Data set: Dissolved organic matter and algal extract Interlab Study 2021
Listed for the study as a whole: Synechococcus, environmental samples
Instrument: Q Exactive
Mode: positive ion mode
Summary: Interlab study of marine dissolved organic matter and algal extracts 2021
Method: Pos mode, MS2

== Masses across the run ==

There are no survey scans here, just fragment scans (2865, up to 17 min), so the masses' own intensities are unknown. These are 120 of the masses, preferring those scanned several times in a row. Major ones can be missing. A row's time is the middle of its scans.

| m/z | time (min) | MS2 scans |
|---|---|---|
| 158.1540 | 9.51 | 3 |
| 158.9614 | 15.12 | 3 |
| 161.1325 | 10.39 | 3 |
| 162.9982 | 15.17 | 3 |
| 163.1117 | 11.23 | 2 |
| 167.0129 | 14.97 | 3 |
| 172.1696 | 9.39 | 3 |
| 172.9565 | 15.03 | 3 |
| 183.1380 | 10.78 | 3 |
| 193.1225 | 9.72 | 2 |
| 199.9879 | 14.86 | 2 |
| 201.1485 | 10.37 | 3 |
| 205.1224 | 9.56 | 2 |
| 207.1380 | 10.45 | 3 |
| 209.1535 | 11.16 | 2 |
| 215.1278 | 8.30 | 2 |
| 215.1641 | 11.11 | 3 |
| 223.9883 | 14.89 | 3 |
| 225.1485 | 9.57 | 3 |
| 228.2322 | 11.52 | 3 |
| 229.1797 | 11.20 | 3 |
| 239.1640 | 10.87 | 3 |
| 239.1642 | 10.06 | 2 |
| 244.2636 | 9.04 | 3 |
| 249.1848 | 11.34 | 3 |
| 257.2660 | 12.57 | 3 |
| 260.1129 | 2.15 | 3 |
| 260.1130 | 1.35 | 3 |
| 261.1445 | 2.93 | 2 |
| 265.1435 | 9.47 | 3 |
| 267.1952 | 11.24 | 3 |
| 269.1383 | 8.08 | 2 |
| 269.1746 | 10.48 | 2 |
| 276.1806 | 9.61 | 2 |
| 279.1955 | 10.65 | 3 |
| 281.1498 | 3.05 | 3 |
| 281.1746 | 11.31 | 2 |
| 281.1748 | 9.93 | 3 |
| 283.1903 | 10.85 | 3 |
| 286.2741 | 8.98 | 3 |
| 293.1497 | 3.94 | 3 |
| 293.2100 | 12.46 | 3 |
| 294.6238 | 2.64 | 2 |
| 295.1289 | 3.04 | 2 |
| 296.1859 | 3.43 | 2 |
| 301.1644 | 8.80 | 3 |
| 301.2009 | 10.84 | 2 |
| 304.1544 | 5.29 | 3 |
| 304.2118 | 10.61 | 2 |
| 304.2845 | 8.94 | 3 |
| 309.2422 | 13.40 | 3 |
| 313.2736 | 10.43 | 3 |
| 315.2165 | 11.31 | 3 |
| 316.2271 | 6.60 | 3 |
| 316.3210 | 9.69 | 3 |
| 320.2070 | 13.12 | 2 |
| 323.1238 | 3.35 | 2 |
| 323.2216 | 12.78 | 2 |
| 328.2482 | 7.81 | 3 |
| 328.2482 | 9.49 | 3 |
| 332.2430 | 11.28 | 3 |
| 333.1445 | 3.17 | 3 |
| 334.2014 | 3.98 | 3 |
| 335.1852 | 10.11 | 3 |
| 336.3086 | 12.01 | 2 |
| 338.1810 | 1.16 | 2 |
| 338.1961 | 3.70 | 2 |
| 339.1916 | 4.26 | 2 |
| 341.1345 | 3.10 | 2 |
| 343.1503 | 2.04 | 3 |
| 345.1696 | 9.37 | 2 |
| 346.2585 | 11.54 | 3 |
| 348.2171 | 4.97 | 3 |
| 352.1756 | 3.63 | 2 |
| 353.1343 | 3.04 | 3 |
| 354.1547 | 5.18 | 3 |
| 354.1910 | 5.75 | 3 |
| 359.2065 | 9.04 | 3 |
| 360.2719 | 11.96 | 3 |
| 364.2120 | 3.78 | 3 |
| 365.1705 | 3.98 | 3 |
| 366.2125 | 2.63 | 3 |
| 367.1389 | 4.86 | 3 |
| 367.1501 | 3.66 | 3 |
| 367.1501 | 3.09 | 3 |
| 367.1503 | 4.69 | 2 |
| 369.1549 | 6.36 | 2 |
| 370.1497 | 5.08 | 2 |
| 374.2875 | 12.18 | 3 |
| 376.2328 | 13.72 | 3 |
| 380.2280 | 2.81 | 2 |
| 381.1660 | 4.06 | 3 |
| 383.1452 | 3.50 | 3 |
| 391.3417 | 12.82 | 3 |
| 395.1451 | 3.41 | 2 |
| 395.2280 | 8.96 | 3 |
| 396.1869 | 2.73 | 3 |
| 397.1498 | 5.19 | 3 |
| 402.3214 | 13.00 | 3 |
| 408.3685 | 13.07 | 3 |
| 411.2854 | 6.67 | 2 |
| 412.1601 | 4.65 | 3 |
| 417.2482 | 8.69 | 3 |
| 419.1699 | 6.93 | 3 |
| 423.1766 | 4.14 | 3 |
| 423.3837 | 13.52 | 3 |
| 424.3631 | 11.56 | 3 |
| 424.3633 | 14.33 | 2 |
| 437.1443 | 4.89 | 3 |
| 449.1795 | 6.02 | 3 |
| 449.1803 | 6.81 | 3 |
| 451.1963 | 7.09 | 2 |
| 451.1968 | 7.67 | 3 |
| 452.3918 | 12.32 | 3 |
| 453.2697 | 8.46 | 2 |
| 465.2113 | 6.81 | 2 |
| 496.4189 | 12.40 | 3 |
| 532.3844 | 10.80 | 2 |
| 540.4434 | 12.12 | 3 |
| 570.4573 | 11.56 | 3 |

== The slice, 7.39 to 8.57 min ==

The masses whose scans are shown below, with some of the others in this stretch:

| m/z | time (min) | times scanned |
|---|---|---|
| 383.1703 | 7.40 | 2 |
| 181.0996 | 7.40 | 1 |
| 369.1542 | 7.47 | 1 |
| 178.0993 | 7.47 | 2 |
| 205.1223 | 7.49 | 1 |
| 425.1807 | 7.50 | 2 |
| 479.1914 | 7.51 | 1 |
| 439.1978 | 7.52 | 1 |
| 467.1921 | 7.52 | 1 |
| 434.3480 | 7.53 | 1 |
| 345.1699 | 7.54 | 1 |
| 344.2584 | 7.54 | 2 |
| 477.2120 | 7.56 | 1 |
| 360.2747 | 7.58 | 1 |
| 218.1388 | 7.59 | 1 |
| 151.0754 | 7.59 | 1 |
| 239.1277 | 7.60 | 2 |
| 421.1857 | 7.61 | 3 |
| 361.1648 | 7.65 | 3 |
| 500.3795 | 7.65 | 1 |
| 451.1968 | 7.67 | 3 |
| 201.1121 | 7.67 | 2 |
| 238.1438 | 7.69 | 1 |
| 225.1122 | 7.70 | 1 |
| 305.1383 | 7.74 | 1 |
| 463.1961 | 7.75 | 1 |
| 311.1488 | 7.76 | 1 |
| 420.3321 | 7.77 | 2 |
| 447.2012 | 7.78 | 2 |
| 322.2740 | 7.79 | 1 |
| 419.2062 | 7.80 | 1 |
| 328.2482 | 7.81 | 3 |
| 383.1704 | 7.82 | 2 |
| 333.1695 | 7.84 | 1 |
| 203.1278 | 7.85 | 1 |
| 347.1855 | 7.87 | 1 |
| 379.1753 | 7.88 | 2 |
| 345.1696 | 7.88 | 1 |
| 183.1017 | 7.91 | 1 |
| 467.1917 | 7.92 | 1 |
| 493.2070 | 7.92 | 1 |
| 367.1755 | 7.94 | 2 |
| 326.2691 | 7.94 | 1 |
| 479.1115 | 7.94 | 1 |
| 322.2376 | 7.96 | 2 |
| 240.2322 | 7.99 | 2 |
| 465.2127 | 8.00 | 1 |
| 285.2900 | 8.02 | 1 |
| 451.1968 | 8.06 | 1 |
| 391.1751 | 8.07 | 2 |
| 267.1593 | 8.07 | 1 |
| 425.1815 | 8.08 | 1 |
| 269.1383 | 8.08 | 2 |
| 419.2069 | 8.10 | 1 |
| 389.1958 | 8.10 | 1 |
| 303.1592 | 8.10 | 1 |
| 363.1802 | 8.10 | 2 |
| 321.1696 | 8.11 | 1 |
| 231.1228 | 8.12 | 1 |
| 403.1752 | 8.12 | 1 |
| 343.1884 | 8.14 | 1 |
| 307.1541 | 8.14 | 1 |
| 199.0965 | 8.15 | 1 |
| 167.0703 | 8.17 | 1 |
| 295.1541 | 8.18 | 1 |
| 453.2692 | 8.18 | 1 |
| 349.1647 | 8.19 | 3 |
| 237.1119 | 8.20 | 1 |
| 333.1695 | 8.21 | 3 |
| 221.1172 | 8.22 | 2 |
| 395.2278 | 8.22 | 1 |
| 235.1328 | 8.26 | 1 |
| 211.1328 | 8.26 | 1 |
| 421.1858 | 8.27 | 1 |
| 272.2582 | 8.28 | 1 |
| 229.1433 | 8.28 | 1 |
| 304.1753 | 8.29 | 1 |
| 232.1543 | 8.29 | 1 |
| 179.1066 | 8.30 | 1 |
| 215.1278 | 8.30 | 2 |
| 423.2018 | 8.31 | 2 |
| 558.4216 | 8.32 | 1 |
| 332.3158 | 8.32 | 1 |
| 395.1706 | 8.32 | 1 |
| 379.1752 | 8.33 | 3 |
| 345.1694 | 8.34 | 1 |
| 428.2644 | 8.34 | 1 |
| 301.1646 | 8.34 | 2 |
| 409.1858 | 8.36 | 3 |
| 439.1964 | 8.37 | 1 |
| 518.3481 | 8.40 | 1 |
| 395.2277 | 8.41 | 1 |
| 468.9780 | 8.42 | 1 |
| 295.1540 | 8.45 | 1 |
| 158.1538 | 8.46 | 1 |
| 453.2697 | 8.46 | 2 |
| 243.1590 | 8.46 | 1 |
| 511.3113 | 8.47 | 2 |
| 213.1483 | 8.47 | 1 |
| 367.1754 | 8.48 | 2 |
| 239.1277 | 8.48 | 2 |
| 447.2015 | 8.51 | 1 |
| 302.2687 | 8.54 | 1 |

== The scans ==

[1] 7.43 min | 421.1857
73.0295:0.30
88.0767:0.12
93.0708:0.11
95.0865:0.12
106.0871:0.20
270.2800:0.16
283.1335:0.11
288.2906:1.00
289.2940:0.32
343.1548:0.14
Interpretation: Likely formula C22H28O8 ([M+H]+, ion C22H29O8+).

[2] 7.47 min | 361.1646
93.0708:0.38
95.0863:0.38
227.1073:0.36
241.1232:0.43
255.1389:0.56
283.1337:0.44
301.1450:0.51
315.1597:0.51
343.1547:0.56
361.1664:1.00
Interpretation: Precursor loses C2H4O2 to 301.1450. Likely formula C20H24O6 ([M+H]+, ion C20H25O6+).

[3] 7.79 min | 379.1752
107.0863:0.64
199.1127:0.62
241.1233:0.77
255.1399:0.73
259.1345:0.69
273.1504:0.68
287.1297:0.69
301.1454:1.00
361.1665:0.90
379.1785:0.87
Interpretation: Likely formula C20H26O7 ([M+H]+, ion C20H27O7+).

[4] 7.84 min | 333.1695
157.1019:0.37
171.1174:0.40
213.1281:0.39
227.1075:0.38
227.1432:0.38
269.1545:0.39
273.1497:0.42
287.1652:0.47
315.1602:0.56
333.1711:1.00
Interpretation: The ion is C19H25O5+.

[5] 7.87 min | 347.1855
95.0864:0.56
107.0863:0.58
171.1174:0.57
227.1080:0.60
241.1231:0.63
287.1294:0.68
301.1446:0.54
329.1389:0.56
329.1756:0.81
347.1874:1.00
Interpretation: Precursor loses C2H6O to 301.1446. Peaks explained: 287.1294 C17H19O4+, 241.1231 C16H17O2+. The ion is C20H27O5+.

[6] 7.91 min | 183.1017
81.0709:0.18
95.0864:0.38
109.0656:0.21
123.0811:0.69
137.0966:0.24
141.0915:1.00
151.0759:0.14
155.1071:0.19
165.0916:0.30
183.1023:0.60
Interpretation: The ion is C10H15O3+.

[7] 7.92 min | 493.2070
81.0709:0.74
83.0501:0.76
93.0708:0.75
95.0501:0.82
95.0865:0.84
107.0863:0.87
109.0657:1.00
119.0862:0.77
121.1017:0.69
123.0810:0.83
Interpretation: The ion is C25H33O10+.

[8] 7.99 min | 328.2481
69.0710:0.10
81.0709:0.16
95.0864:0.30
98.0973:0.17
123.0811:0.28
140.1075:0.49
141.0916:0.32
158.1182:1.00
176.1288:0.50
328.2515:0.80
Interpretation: The ion is C18H34NO4+.

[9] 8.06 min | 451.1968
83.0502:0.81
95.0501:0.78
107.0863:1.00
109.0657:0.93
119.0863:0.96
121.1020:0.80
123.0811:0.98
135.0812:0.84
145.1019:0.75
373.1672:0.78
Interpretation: The ion is C23H31O9+.

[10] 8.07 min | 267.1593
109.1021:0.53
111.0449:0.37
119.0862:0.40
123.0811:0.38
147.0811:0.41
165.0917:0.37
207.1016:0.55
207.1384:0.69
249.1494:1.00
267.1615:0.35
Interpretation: The ion is C15H23O4+.
Possible structures (probability): CC1=COC2OC3(C)CCC4C(C)CCC1C24OO3 as [M+H]+, p=0.11 | Dihydroartemisinin, CC1CCC2C(C)C(O)OC3OC4(C)CCC1C32OO4 as [M+H-H2O]+, p=0.04 | CC1CCCC23OC2C2(O)OOC(C)(C)C2=CC13C as [M+H]+, p=0.04 | something else, p=0.81

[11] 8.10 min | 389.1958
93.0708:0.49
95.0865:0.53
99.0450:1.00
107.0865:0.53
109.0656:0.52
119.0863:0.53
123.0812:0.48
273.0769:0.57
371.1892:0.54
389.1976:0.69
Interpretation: The ion is C22H29O6+.

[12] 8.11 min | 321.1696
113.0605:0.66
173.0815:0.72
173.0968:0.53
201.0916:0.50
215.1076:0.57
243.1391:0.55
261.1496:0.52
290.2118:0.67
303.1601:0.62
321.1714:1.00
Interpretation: The ion is C18H25O5+.

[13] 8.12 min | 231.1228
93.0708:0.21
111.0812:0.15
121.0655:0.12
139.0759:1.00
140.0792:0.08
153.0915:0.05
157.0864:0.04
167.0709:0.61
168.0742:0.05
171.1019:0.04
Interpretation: Peaks explained: 167.0709 C9H11O3+, 139.0759 C8H11O2+, 111.0812 C7H11O+, 93.0708 C7H9+. Likely formula C11H18O5 ([M+H]+, ion C11H19O5+).
Possible structures for C11H18O5 [M+H]+ (probability): dimethyl 4-oxononanedioate, COC(=O)CCCCC(=O)CCC(=O)OC, p=0.18 | something else, p=0.82

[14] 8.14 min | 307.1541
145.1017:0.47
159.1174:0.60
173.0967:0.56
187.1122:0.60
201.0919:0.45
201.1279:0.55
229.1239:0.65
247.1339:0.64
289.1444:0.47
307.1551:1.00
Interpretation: Precursor loses H2O to 289.1444, C2H4O2 to 247.1339. Likely formula C17H22O5 ([M+H]+, ion C17H23O5+).

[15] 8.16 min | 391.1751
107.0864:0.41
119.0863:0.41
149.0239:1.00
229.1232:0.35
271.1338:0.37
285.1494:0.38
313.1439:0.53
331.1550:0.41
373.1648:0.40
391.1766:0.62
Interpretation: Precursor loses C6H10O5 to 229.1232. Assigned ions: 271.1338 C17H19O3+, 229.1232 C15H17O2+, 149.0239 C8H5O3+, 119.0863 C9H11+, 107.0864 C8H11+. Likely formula C21H26O7 ([M+H]+, ion C21H27O7+).

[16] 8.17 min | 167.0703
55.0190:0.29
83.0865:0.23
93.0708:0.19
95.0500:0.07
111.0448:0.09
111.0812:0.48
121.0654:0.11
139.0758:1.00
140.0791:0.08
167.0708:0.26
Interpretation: The ion is C9H11O3+.

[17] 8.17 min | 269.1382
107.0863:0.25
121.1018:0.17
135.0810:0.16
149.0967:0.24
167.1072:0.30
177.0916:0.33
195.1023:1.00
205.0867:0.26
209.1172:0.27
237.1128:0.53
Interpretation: Assigned product ions: 237.1128 C13H17O4+, 195.1023 C11H15O3+, 177.0916 C11H13O2+, 167.1072 C10H15O2+. Likely formula C14H20O5 ([M+H]+, ion C14H21O5+).

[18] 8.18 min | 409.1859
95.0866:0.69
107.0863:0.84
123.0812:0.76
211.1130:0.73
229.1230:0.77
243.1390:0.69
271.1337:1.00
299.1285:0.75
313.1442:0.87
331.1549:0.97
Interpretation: Precursor loses C6H12O6 to 229.1230. Likely formula C21H28O8 ([M+H]+, ion C21H29O8+).

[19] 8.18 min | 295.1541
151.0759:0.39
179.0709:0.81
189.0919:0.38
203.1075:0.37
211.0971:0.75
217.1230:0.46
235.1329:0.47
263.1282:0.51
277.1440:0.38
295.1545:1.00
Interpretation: Likely formula C16H22O5 ([M+H]+, ion C16H23O5+).

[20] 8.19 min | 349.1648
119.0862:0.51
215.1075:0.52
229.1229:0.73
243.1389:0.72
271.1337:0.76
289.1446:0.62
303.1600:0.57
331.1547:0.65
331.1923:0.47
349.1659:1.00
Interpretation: Precursor loses C2H4O2 to 289.1446. Likely formula C19H24O6 ([M+H]+, ion C19H25O6+).

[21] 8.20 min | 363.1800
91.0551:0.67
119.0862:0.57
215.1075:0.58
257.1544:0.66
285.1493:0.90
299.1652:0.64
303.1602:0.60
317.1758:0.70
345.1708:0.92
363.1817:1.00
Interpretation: Precursor loses H2O to 345.1708, CH2O2 to 317.1758, C2H4O2 to 303.1602, CH2O2 + H2O to 299.1652. Likely formula C20H26O6 ([M+H]+, ion C20H27O6+).

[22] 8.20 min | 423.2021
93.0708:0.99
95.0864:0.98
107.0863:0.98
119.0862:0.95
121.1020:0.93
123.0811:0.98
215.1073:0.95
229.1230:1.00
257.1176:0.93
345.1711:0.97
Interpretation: Ion formula probably C22H31O8+. This ion alone may not settle the call.

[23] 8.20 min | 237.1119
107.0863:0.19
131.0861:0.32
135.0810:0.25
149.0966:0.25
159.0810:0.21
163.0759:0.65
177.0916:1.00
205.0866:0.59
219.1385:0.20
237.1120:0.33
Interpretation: The ion is C13H17O4+.

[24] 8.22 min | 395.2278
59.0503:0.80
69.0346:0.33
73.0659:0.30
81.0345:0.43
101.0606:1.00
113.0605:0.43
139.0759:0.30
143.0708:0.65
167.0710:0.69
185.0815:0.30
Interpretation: Ion formula probably C18H35O9+.

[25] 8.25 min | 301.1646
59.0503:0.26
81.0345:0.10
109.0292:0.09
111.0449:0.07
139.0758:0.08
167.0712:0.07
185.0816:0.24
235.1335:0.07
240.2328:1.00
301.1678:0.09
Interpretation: Assigned ions: 185.0816 C9H13O4+, 139.0758 C8H11O2+, 111.0449 C6H7O2+, 109.0292 C6H5O2+, 81.0345 C5H5O+, 59.0503 C3H7O+. Ion formula probably C15H25O6+. Much of the strong signal is not assigned to this ion.

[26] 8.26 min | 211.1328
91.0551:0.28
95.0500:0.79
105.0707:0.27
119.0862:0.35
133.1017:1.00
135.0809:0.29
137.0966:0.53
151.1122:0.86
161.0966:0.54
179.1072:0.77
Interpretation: Fragments: 151.1122 C10H15O+, 95.0500 C6H7O+. The ion is C12H19O3+.

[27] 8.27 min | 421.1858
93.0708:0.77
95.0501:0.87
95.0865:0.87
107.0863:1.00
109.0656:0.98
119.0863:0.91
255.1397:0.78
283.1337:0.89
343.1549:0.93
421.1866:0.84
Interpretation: Likely formula C22H28O8 ([M+H]+, ion C22H29O8+).

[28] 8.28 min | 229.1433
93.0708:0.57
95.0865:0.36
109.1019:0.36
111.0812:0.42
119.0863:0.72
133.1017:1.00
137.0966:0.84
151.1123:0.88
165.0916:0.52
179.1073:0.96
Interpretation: Fragment formulas: 179.1073 C11H15O2+, 151.1123 C10H15O+. Likely formula C12H20O4 ([M+H]+, ion C12H21O4+).

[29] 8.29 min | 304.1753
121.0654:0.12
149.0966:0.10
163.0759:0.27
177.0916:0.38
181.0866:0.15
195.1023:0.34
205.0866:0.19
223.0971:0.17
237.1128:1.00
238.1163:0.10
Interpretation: Likely formula C14H22O6 ([M+NH4]+, ion C14H26NO6+).

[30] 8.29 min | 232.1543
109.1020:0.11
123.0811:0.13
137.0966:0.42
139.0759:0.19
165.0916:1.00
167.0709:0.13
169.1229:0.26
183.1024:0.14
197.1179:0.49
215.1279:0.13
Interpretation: Likely formula C11H18O4 ([M+NH4]+, ion C11H22NO4+).

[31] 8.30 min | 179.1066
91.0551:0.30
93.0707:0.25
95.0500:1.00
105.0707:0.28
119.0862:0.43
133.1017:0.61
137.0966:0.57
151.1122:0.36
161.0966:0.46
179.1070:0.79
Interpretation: The ion is C11H15O2+.

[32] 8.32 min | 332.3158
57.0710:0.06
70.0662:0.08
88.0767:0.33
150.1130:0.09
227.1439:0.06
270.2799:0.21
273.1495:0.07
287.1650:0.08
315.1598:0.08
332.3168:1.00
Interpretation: Peaks explained: 150.1130 C6H16NO3+, 88.0767 C4H10NO+, 70.0662 C4H8N+. Ion formula probably C19H42NO3+.

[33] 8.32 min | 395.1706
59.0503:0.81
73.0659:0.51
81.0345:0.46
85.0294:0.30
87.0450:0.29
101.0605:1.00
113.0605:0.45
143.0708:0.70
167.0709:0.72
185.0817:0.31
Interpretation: Likely formula C20H26O8 ([M+H]+, ion C20H27O8+).

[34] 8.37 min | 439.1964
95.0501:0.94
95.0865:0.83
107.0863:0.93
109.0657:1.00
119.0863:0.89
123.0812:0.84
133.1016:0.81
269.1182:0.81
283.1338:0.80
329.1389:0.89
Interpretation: The ion is C22H31O9+. This ion alone may not settle the call.

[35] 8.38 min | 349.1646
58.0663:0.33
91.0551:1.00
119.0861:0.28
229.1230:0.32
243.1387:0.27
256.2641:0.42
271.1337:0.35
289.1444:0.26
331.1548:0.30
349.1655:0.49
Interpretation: The ion is C19H25O6+.

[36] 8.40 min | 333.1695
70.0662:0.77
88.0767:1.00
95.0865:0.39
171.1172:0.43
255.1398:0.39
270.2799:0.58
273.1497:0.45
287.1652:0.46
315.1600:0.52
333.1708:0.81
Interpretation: Precursor loses H2O to 315.1600, CH2O2 to 287.1652, C2H4O2 to 273.1497, C6H10O5 to 171.1172. By mass alone: 95.0865 C7H11+, 88.0767 C4H10NO+. No formula scored well. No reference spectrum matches.

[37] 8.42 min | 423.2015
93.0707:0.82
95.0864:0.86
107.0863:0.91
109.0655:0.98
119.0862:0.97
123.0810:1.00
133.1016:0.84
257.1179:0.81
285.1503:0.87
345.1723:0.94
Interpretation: Assigned product ions: 345.1723 C20H25O5+, 119.0862 C9H11+, 109.0655 C7H9O+, 107.0863 C8H11+. Likely formula C22H30O8 ([M+H]+, ion C22H31O8+).

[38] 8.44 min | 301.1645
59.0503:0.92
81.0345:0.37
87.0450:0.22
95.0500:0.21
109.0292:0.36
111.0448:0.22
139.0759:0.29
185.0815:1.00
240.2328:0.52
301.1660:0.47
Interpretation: Fragments: 185.0815 C9H13O4+, 59.0503 C3H7O+. Likely formula C15H24O6 ([M+H]+, ion C15H25O6+).
Possible structures for C15H24O6 [M+H]+ (probability): CC1(C)OC2C3OC(C)(C)OC3C3OC(C)(C)OC3C2O1, p=0.14 | C=CCOCC1OC2OC(C)(C)OC2C2OC(C)(C)OC12, p=0.04 | something else, p=0.82

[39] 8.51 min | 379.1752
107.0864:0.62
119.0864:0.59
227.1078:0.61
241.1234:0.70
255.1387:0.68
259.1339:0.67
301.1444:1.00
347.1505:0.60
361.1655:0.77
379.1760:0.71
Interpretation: Precursor loses CH4O to 347.1505. Fragments: 255.1387 C17H19O2+, 241.1234 C16H17O2+. Likely formula C20H26O7 ([M+H]+, ion C20H27O7+).

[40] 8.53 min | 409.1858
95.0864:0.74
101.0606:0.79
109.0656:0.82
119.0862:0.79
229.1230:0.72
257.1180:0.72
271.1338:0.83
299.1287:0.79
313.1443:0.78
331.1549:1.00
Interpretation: Precursor loses C6H12O6 to 229.1230. Likely formula C21H28O8 ([M+H]+, ion C21H29O8+).

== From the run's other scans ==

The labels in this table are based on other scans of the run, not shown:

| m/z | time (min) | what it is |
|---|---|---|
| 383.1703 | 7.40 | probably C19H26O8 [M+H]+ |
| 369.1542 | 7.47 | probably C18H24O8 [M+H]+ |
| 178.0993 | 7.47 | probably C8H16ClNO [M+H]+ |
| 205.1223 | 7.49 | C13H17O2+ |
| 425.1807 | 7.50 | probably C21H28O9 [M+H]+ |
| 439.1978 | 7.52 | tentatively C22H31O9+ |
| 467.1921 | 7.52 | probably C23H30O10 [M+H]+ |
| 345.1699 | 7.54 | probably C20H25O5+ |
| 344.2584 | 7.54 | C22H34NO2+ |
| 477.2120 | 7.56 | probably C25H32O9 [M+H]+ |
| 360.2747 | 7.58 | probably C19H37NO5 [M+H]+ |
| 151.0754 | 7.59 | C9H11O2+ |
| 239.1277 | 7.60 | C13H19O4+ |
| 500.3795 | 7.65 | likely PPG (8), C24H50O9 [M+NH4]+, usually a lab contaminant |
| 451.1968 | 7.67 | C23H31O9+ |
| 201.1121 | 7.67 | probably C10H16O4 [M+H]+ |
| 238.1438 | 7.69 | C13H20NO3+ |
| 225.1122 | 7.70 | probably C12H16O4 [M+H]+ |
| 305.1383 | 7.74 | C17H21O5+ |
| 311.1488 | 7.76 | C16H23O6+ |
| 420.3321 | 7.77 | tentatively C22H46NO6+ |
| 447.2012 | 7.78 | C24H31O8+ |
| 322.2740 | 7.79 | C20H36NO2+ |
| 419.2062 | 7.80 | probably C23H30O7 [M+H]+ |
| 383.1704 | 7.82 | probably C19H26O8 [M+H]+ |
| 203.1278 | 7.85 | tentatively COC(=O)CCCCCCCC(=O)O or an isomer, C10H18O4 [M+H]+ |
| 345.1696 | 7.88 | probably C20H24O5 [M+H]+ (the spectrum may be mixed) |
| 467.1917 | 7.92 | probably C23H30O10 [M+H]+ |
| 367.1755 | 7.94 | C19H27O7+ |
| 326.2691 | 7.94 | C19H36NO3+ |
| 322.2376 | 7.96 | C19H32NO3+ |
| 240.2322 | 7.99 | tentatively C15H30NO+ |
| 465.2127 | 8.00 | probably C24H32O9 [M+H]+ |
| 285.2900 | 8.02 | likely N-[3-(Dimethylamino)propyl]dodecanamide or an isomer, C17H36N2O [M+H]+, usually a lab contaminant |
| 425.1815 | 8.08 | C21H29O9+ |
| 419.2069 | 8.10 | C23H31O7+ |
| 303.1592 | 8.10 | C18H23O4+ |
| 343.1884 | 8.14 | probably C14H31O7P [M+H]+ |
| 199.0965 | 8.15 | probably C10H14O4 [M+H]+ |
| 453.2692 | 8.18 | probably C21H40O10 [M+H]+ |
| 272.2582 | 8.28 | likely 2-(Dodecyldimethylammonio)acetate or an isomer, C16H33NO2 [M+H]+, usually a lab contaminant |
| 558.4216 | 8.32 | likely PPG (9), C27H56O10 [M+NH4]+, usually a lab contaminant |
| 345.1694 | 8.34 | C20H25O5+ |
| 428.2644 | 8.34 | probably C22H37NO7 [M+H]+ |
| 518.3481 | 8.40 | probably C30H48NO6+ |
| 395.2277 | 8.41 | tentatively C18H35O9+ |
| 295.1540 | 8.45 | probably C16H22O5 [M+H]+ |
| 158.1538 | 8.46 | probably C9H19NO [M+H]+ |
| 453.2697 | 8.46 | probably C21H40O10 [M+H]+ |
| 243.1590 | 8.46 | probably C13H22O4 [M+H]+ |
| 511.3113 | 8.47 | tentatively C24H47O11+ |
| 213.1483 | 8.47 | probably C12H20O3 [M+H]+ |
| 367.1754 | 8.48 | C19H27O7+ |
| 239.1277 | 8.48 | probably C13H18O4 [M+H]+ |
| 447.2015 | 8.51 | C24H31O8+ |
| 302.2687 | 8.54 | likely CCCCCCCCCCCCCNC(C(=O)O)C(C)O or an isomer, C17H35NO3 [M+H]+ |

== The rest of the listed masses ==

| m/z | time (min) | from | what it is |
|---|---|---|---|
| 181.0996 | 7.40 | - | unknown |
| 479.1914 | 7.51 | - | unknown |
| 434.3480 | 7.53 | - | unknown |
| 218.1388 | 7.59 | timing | probably [M+NH4]+ of the molecule that gives 201.1121 (C10H16O4) |
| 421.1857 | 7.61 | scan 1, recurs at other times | probably C22H28O8 [M+H]+ (perhaps background, or a peak's tail) |
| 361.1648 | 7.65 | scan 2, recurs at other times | probably C20H24O6 [M+H]+ (perhaps background, or a peak's tail) |
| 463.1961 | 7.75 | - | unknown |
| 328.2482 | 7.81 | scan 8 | C18H34NO4+ |
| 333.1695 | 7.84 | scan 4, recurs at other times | C19H25O5+ (perhaps background, or a peak's tail) |
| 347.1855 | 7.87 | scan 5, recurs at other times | C20H27O5+ (perhaps background, or a peak's tail) |
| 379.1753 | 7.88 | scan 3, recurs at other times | probably C20H26O7 [M+H]+ (perhaps background, or a peak's tail) |
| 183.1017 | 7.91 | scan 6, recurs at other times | C10H15O3+ (perhaps background, or a peak's tail) |
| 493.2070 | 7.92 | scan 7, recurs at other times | C25H33O10+ (perhaps background, or a peak's tail) |
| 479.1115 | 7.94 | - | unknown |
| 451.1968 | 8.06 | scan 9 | C23H31O9+ |
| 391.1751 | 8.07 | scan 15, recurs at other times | probably C21H26O7 [M+H]+ (perhaps background, or a peak's tail) |
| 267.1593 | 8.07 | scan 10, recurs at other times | C15H23O4+ (perhaps background, or a peak's tail) |
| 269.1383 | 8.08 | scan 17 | probably C14H20O5 [M+H]+ |
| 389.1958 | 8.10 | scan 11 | C22H29O6+ |
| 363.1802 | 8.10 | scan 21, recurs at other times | probably C20H26O6 [M+H]+ (perhaps background, or a peak's tail) |
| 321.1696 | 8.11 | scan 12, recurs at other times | C18H25O5+ (perhaps background, or a peak's tail) |
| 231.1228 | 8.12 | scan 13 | probably C11H18O5 [M+H]+ |
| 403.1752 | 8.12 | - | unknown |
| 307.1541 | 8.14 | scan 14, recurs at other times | probably C17H22O5 [M+H]+ (perhaps background, or a peak's tail) |
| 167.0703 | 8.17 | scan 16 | C9H11O3+ |
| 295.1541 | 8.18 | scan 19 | probably C16H22O5 [M+H]+ |
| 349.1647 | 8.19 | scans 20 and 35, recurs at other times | probably C19H24O6 [M+H]+ (perhaps background, or a peak's tail) |
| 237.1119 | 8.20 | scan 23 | C13H17O4+ |
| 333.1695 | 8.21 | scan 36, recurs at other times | unknown (perhaps background, or a peak's tail) |
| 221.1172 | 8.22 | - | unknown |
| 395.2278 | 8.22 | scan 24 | tentatively C18H35O9+ |
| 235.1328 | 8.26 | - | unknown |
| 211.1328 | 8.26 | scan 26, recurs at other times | C12H19O3+ (perhaps background, or a peak's tail) |
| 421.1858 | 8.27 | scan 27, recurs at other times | probably C22H28O8 [M+H]+ (perhaps background, or a peak's tail) |
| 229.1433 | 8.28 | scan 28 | probably C12H20O4 [M+H]+ |
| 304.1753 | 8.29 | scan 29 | probably C14H22O6 [M+NH4]+ |
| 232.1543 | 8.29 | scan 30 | probably C11H18O4 [M+NH4]+ |
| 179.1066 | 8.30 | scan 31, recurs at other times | C11H15O2+ (perhaps background, or a peak's tail) |
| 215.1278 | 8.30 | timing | probably [M+H]+ of the molecule that gives 232.1543 (C11H18O4) |
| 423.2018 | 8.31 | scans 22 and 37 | probably C22H30O8 [M+H]+ |
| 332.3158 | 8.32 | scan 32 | tentatively C19H42NO3+ |
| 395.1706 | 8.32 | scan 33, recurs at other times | probably C20H26O8 [M+H]+ (perhaps background, or a peak's tail) |
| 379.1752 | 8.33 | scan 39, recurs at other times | probably C20H26O7 [M+H]+ (perhaps background, or a peak's tail) |
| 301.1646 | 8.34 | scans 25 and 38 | probably C15H24O6 [M+H]+ |
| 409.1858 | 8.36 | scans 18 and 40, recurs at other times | probably C21H28O8 [M+H]+ (perhaps background, or a peak's tail) |
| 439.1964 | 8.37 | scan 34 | probably C22H31O9+ |
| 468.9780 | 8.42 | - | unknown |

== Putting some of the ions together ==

- At 7.67 min, 2 masses probably come from one molecule, C10H16O4: 201.1121 [M+H]+ and 218.1388 [M+NH4]+.
- At 8.29 min, 2 masses probably come from one molecule, C11H18O4: 232.1543 [M+NH4]+ and 215.1278 [M+H]+.